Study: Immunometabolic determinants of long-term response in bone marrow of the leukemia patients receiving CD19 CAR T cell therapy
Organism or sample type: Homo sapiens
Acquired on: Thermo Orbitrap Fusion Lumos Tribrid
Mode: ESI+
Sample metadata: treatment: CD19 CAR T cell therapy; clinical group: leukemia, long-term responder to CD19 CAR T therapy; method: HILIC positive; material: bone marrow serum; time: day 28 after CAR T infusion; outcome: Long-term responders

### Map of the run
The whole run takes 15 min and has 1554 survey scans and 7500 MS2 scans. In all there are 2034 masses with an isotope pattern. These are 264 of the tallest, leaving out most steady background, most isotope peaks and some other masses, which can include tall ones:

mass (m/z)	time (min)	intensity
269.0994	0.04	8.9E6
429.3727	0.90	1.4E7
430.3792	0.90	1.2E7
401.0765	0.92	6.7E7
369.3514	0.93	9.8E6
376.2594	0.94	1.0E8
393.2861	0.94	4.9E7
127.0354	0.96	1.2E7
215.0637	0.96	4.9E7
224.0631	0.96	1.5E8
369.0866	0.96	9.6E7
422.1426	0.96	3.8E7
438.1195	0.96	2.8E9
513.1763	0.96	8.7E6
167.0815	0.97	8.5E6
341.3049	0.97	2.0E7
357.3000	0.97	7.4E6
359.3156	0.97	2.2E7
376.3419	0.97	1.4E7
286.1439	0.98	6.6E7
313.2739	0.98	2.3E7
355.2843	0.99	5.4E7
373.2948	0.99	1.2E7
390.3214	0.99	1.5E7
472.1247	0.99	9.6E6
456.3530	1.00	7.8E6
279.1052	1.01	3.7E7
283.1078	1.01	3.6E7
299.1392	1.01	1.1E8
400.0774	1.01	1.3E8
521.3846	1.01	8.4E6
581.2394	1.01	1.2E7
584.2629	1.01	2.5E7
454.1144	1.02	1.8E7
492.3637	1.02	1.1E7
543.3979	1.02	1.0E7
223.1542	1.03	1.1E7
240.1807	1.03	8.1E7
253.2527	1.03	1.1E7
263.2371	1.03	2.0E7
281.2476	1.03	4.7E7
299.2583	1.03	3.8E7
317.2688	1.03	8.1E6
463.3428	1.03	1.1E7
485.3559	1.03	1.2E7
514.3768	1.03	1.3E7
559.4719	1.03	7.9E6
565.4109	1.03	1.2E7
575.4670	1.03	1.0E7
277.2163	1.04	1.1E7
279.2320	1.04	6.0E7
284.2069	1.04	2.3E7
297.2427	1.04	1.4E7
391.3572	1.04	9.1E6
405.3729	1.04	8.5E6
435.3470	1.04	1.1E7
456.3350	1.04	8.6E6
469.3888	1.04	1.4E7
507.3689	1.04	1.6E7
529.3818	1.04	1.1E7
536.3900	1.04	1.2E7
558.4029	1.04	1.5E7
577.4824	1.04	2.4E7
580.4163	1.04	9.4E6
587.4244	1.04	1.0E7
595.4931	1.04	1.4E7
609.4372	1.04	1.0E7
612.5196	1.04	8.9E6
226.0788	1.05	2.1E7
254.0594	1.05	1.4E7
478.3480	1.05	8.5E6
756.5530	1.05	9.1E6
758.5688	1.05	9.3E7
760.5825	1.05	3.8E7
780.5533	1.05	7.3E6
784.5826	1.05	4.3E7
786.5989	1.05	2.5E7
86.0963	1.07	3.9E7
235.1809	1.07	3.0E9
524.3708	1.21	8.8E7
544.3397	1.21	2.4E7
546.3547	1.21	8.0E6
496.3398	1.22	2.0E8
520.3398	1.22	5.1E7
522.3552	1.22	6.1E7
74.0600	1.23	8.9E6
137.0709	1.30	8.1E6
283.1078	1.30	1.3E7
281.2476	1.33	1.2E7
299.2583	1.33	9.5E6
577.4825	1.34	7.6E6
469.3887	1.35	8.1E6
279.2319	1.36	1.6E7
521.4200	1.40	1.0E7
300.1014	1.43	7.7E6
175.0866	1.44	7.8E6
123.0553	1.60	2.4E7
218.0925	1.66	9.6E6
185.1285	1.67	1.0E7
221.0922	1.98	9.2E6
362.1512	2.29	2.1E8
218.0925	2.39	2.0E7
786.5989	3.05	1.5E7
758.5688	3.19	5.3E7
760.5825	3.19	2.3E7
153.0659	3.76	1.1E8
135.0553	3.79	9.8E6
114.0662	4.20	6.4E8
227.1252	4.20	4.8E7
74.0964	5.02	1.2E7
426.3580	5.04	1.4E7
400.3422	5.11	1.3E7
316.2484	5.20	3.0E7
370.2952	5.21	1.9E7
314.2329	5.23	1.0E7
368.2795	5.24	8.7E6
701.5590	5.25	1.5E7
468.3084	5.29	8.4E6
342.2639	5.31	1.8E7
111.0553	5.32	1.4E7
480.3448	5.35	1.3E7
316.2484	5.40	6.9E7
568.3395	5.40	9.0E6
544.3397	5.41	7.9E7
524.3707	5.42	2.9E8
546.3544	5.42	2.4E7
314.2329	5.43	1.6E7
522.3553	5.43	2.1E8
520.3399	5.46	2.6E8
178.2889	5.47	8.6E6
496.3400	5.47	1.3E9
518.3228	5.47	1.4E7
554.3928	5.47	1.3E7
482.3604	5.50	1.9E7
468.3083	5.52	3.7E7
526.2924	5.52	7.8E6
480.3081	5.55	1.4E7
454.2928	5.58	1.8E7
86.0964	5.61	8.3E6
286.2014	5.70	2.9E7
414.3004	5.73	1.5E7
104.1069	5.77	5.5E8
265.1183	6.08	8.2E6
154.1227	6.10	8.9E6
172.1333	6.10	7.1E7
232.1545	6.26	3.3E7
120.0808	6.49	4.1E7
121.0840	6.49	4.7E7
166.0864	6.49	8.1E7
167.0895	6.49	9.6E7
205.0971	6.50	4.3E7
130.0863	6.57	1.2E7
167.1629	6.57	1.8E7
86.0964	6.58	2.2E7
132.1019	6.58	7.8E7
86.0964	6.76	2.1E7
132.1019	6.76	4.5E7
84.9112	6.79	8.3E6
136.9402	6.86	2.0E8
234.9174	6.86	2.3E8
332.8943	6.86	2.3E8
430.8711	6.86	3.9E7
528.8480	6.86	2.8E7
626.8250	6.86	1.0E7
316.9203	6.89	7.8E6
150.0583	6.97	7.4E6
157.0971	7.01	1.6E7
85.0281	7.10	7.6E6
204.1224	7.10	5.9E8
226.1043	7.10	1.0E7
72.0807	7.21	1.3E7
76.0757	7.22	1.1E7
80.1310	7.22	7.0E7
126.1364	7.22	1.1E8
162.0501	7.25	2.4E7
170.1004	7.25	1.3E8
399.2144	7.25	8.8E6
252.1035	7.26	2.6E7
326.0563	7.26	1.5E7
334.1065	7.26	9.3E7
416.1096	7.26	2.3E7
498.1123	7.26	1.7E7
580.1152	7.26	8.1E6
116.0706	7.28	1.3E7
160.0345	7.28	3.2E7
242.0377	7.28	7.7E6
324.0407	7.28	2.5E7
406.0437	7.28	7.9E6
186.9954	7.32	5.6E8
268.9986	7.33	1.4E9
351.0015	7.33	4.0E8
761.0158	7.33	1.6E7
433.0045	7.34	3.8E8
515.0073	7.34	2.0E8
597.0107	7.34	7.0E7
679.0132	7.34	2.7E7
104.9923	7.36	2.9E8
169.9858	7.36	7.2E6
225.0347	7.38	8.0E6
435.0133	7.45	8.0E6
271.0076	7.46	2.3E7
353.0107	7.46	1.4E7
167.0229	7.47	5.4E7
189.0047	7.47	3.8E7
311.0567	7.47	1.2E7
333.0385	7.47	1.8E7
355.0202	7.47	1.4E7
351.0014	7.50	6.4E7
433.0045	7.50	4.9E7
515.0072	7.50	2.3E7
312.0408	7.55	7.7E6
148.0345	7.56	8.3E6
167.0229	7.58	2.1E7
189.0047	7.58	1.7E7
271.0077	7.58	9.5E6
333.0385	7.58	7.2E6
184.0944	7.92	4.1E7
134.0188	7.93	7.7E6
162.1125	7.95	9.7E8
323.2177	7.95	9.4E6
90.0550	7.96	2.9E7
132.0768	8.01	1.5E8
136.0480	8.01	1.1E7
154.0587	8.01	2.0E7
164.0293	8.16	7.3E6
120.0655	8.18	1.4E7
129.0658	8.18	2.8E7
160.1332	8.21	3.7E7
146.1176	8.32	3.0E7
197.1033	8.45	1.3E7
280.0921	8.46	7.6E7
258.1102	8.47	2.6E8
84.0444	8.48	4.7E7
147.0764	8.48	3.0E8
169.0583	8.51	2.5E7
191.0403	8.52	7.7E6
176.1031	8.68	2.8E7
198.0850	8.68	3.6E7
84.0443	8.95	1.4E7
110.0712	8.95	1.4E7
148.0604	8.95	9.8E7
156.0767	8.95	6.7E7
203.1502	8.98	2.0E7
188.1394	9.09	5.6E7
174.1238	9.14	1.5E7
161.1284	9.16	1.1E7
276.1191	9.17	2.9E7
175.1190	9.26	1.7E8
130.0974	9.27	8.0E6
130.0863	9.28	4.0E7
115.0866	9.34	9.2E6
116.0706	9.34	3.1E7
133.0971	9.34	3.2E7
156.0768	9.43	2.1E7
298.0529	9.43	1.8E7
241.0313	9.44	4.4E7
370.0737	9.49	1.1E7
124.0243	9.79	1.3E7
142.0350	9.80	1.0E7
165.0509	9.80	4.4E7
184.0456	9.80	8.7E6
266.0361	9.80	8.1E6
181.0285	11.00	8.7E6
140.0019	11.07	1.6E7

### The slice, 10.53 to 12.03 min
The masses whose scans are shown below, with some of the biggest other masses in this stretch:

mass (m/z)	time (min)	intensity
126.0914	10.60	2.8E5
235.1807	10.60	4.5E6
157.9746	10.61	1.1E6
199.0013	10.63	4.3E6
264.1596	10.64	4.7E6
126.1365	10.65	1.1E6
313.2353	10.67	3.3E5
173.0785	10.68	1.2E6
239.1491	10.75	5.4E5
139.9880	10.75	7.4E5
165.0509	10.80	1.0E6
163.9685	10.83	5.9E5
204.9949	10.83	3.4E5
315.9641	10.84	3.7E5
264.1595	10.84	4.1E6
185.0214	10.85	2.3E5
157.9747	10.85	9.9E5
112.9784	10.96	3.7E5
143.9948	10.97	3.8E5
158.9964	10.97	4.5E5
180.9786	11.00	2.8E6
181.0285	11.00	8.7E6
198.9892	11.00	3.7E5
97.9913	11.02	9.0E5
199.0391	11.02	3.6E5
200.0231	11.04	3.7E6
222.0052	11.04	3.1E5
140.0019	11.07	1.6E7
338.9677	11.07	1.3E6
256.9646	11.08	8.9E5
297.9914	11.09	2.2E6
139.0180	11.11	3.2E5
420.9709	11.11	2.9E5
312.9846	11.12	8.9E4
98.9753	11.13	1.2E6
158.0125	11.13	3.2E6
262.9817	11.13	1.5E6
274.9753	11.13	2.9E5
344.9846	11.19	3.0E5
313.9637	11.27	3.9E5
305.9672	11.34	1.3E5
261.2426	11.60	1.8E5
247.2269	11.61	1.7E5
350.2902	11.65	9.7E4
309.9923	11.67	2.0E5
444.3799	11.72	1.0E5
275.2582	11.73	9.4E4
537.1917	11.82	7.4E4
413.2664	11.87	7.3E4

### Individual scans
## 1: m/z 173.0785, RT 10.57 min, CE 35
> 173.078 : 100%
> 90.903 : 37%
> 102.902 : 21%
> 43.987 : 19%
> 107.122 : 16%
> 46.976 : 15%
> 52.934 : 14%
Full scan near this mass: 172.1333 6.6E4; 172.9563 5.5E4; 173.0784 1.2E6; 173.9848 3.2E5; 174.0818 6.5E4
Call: Ion formula probably C6H14NaO4+. This scan alone may not settle the call. Much of the strong signal is not assigned to this ion.

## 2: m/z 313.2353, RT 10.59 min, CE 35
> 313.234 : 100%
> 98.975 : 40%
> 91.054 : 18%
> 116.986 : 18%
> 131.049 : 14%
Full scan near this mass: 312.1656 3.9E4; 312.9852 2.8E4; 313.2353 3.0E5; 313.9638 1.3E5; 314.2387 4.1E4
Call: The ion is C16H34NaO4+. This ion alone may not settle the call.

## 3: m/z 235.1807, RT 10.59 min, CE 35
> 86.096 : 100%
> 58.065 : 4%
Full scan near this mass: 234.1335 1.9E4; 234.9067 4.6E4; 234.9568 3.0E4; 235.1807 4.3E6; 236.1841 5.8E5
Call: Fragment formulas: 86.096 C5H12N+, 58.065 C3H8N+. C14H23N2O+; most likely C14H22N2O as [M+H]+. No structure assigned.

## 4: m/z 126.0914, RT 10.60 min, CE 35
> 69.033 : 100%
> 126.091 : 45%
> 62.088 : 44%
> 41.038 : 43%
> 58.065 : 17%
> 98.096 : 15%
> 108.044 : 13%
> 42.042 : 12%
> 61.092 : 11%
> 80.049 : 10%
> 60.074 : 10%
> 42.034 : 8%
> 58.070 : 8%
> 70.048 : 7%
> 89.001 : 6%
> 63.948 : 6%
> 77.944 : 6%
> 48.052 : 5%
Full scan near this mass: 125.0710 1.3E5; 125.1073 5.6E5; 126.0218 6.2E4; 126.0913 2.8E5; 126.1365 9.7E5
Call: The ion is C7H12NO+.
Structure candidates for C7H13NO2 [M+H-H2O]+, most likely first:
  N-(2-Hydroxypropyl)methacrylamide, C=C(C)C(=O)NCC(C)O: 0.27
  none of these: 0.73

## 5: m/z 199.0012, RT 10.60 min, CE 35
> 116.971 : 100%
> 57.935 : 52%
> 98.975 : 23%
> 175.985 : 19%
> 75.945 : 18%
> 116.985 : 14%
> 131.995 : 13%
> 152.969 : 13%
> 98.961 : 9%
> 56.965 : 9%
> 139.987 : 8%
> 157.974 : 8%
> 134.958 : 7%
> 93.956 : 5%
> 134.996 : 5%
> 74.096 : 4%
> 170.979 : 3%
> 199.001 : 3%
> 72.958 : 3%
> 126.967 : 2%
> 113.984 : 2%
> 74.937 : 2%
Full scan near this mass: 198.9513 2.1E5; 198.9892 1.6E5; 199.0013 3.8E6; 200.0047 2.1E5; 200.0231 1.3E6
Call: Reads as inorganic or metal-containing ion.

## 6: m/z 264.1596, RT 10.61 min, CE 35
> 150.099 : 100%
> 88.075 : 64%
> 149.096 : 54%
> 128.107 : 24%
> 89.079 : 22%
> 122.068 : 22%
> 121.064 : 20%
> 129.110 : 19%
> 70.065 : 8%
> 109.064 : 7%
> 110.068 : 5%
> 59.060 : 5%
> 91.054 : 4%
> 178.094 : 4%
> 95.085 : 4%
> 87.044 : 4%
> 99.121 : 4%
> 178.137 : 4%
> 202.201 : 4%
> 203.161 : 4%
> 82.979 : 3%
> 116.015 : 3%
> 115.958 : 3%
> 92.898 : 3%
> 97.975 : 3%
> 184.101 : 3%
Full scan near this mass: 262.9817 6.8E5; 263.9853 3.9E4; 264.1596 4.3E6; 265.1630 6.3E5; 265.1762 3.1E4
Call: Peaks explained: 149.096 C10H13O+, 128.107 C7H14NO+, 121.064 C8H9O+, 88.075 C4H10NO+. C15H22NO3+; most likely C15H21NO3 as [M+H]+. No structure assigned. Much of the strong signal is not assigned to this ion.

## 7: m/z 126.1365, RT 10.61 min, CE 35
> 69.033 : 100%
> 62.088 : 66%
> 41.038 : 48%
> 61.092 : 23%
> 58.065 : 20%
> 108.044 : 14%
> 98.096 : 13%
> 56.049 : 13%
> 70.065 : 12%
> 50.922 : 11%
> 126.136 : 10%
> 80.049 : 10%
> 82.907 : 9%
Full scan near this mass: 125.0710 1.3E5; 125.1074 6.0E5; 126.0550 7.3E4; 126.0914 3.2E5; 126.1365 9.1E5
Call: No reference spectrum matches. No formula scored well.

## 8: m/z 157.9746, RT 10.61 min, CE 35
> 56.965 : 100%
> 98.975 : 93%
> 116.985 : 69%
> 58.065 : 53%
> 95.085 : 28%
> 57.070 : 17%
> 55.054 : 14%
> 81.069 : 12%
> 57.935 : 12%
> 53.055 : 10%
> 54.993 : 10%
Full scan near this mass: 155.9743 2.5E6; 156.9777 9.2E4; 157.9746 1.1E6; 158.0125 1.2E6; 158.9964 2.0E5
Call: Reads as inorganic or metal-containing ion. The spectrum may be mixed.

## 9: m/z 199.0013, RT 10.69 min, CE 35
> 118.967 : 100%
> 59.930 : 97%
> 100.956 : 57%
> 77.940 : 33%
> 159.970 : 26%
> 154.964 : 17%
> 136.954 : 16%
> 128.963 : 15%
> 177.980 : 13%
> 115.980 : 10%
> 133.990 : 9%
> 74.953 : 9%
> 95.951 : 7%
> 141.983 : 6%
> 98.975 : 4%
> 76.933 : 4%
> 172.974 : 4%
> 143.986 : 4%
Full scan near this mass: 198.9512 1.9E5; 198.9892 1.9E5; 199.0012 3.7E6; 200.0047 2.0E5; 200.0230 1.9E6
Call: Reads as inorganic or metal-containing ion.

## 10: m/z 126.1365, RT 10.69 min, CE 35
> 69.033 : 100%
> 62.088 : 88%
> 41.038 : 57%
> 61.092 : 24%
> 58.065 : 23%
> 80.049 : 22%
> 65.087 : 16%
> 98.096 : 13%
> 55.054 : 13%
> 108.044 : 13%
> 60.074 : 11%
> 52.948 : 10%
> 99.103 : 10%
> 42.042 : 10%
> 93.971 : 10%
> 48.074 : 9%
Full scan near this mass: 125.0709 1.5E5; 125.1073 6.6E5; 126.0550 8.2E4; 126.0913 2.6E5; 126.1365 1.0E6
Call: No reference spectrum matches. No formula scored well.

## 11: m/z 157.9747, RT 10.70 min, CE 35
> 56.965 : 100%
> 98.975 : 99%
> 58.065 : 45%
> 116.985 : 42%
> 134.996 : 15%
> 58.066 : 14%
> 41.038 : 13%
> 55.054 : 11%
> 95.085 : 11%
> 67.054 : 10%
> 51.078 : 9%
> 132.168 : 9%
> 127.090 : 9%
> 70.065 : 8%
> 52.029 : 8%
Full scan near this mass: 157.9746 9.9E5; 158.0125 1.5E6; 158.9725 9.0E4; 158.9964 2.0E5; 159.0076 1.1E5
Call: Reads as inorganic or metal-containing ion. The spectrum may be mixed.

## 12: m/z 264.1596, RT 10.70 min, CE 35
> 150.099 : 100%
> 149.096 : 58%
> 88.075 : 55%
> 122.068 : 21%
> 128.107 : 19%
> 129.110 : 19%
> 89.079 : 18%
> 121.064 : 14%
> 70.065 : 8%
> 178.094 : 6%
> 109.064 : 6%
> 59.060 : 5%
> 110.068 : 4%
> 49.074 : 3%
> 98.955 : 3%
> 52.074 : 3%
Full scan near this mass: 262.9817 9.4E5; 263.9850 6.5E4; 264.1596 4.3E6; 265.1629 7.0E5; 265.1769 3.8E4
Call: Assigned ions: 149.096 C10H13O+, 128.107 C7H14NO+, 88.075 C4H10NO+. C15H22NO3+; most likely C15H21NO3 as [M+H]+. No structure assigned. Much of the strong signal is not assigned to this ion.

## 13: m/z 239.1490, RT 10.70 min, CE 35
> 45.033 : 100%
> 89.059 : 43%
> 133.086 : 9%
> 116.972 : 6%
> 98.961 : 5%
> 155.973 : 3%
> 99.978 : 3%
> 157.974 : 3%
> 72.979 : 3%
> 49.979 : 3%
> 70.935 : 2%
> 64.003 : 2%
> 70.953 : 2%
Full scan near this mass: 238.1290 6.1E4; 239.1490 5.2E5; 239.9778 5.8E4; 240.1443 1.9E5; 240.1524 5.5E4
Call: Likely pentaethylene glycol, OCCOCCOCCOCCOCCO or a close isomer (C10H22O6, [M+H]+). Likely class: Organooxygen compounds.
Structure candidates for C10H22O6 [M+H]+, most likely first:
  pentaethylene glycol, OCCOCCOCCOCCOCCO: 0.48
  none of these: 0.52

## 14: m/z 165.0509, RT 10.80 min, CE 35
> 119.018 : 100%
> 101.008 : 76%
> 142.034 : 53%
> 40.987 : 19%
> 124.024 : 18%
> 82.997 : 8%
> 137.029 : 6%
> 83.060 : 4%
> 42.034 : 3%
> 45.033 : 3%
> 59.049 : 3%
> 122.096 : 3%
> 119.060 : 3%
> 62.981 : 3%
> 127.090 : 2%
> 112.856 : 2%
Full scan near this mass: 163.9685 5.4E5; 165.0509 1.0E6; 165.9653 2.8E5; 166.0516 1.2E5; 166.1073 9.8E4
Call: Probably not a sample metabolite as such: magnesium adduct ion, MgC6H9N2O2+.

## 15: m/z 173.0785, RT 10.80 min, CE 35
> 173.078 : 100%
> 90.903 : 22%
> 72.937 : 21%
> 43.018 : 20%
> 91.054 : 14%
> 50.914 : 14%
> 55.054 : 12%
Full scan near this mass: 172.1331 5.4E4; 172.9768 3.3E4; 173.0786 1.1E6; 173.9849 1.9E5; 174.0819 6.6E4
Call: Ion formula probably C6H14NaO4+. This scan alone may not settle the call.

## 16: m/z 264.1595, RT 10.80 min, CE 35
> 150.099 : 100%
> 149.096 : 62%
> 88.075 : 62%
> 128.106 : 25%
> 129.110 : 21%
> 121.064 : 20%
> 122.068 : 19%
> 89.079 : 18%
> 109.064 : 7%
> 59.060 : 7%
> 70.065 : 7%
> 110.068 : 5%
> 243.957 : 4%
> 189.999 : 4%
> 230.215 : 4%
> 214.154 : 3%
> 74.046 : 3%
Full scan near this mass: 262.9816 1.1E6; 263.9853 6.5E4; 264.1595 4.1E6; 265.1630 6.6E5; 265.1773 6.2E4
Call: Fragment formulas: 149.096 C10H13O+, 128.106 C7H14NO+, 88.075 C4H10NO+. C15H22NO3+; most likely C15H21NO3 as [M+H]+. No structure assigned.
Structure candidates for C15H21NO3 [M+H]+, most likely first:
  1-(4-methoxyphenyl)-2-methyl-2-morpholin-4-ylpropan-1-one, COc1ccc(C(=O)C(C)(C)N2CCOCC2)cc1: 0.27
  1-(3-methoxyphenyl)-2-methyl-2-morpholin-4-ylpropan-1-one, COc1cccc(C(=O)C(C)(C)N2CCOCC2)c1: 0.05
  2-(4-methoxyphenyl)-2-methyl-1-morpholin-4-ylpropan-1-one, COc1ccc(C(C)(C)C(=O)N2CCOCC2)cc1: 0.04
  none of these: 0.64

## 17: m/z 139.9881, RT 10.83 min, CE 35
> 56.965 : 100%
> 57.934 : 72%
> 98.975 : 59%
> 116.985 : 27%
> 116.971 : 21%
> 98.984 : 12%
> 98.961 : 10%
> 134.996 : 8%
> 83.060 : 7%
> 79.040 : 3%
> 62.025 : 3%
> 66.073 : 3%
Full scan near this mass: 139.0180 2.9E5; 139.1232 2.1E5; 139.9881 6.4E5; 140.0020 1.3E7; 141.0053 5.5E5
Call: Reads as inorganic or metal-containing ion. The spectrum may be mixed.

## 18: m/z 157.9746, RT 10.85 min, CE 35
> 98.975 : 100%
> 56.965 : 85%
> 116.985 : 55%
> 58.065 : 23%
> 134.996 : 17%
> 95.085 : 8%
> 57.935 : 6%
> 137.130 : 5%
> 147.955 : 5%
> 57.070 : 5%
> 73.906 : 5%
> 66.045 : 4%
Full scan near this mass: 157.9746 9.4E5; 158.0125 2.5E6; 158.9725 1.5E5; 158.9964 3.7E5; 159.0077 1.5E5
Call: Reads as inorganic or metal-containing ion. The spectrum may be mixed.

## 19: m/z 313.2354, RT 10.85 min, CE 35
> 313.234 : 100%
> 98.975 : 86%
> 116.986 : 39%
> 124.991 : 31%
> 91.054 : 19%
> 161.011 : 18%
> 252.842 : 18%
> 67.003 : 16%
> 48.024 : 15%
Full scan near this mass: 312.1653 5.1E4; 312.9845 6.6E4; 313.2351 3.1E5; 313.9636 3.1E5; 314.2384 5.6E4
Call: The ion is C16H34NaO4+. This ion alone may not settle the call. Much of the strong signal is not assigned to this ion. The spectrum may be mixed.

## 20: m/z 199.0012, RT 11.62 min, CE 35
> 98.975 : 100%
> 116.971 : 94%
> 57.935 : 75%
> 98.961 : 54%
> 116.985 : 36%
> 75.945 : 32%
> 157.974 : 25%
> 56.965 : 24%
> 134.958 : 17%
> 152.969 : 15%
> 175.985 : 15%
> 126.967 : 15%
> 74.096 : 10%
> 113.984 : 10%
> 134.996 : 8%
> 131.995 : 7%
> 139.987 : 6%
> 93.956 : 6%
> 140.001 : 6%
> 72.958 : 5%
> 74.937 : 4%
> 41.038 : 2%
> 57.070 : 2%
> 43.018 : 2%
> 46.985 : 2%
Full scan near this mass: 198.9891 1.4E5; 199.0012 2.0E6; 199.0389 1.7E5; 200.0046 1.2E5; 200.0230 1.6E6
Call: Reads as inorganic or metal-containing ion.

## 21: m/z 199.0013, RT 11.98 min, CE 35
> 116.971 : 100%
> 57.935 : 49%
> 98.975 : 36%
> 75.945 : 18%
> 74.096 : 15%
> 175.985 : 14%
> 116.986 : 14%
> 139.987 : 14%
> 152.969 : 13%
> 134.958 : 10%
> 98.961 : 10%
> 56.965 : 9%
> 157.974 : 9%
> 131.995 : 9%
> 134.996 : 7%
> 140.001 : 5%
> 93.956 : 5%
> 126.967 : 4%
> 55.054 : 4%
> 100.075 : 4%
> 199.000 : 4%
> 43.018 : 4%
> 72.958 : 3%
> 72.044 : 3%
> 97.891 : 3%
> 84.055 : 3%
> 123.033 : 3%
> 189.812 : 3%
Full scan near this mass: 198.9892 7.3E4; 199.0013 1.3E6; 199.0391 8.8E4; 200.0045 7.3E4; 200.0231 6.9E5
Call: Reads as inorganic or metal-containing ion.

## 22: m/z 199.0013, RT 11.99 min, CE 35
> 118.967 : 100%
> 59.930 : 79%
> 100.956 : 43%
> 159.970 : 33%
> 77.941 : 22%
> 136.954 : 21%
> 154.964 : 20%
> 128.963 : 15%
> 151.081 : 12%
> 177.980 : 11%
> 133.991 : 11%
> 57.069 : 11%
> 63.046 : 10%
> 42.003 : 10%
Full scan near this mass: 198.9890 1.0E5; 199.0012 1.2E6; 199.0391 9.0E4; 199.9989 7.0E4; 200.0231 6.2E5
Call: Reads as inorganic or metal-containing ion.

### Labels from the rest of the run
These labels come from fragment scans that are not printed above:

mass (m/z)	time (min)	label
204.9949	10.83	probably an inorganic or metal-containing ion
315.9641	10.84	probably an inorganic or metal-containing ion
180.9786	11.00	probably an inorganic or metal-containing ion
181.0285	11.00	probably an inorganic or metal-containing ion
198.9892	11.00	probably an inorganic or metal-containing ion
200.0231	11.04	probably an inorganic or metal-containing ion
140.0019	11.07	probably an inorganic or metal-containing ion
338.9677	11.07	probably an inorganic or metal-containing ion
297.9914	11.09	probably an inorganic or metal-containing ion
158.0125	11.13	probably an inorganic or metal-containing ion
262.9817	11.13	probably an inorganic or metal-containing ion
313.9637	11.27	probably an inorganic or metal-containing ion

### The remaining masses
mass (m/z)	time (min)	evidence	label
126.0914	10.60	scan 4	C7H12NO+
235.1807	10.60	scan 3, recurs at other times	probably C14H22N2O [M+H]+ (perhaps background, or a peak's tail)
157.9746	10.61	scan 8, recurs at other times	probably an inorganic or metal-containing ion (perhaps background, or a peak's tail)
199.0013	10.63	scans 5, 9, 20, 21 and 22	probably an inorganic or metal-containing ion
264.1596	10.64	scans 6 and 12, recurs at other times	probably C15H21NO3 [M+H]+ (the spectrum may be mixed) (perhaps background, or a peak's tail)
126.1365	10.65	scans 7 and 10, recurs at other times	unassigned (perhaps background, or a peak's tail)
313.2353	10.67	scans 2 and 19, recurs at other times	probably C16H34NaO4+ (perhaps background, or a peak's tail)
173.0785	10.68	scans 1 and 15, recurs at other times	tentatively C6H14NaO4+ (the spectrum may be mixed) (perhaps background, or a peak's tail)
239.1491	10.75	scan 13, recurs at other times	likely pentaethylene glycol or an isomer, C10H22O6 [M+H]+, usually a lab contaminant (perhaps background, or a peak's tail)
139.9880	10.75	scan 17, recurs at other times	probably an inorganic or metal-containing ion (perhaps background, or a peak's tail)
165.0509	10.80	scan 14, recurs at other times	probably a magnesium adduct ion (perhaps background, or a peak's tail)
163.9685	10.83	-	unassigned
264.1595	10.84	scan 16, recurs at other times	probably C15H21NO3 [M+H]+ (perhaps background, or a peak's tail)
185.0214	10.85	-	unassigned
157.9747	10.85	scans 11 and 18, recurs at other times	probably an inorganic or metal-containing ion (perhaps background, or a peak's tail)
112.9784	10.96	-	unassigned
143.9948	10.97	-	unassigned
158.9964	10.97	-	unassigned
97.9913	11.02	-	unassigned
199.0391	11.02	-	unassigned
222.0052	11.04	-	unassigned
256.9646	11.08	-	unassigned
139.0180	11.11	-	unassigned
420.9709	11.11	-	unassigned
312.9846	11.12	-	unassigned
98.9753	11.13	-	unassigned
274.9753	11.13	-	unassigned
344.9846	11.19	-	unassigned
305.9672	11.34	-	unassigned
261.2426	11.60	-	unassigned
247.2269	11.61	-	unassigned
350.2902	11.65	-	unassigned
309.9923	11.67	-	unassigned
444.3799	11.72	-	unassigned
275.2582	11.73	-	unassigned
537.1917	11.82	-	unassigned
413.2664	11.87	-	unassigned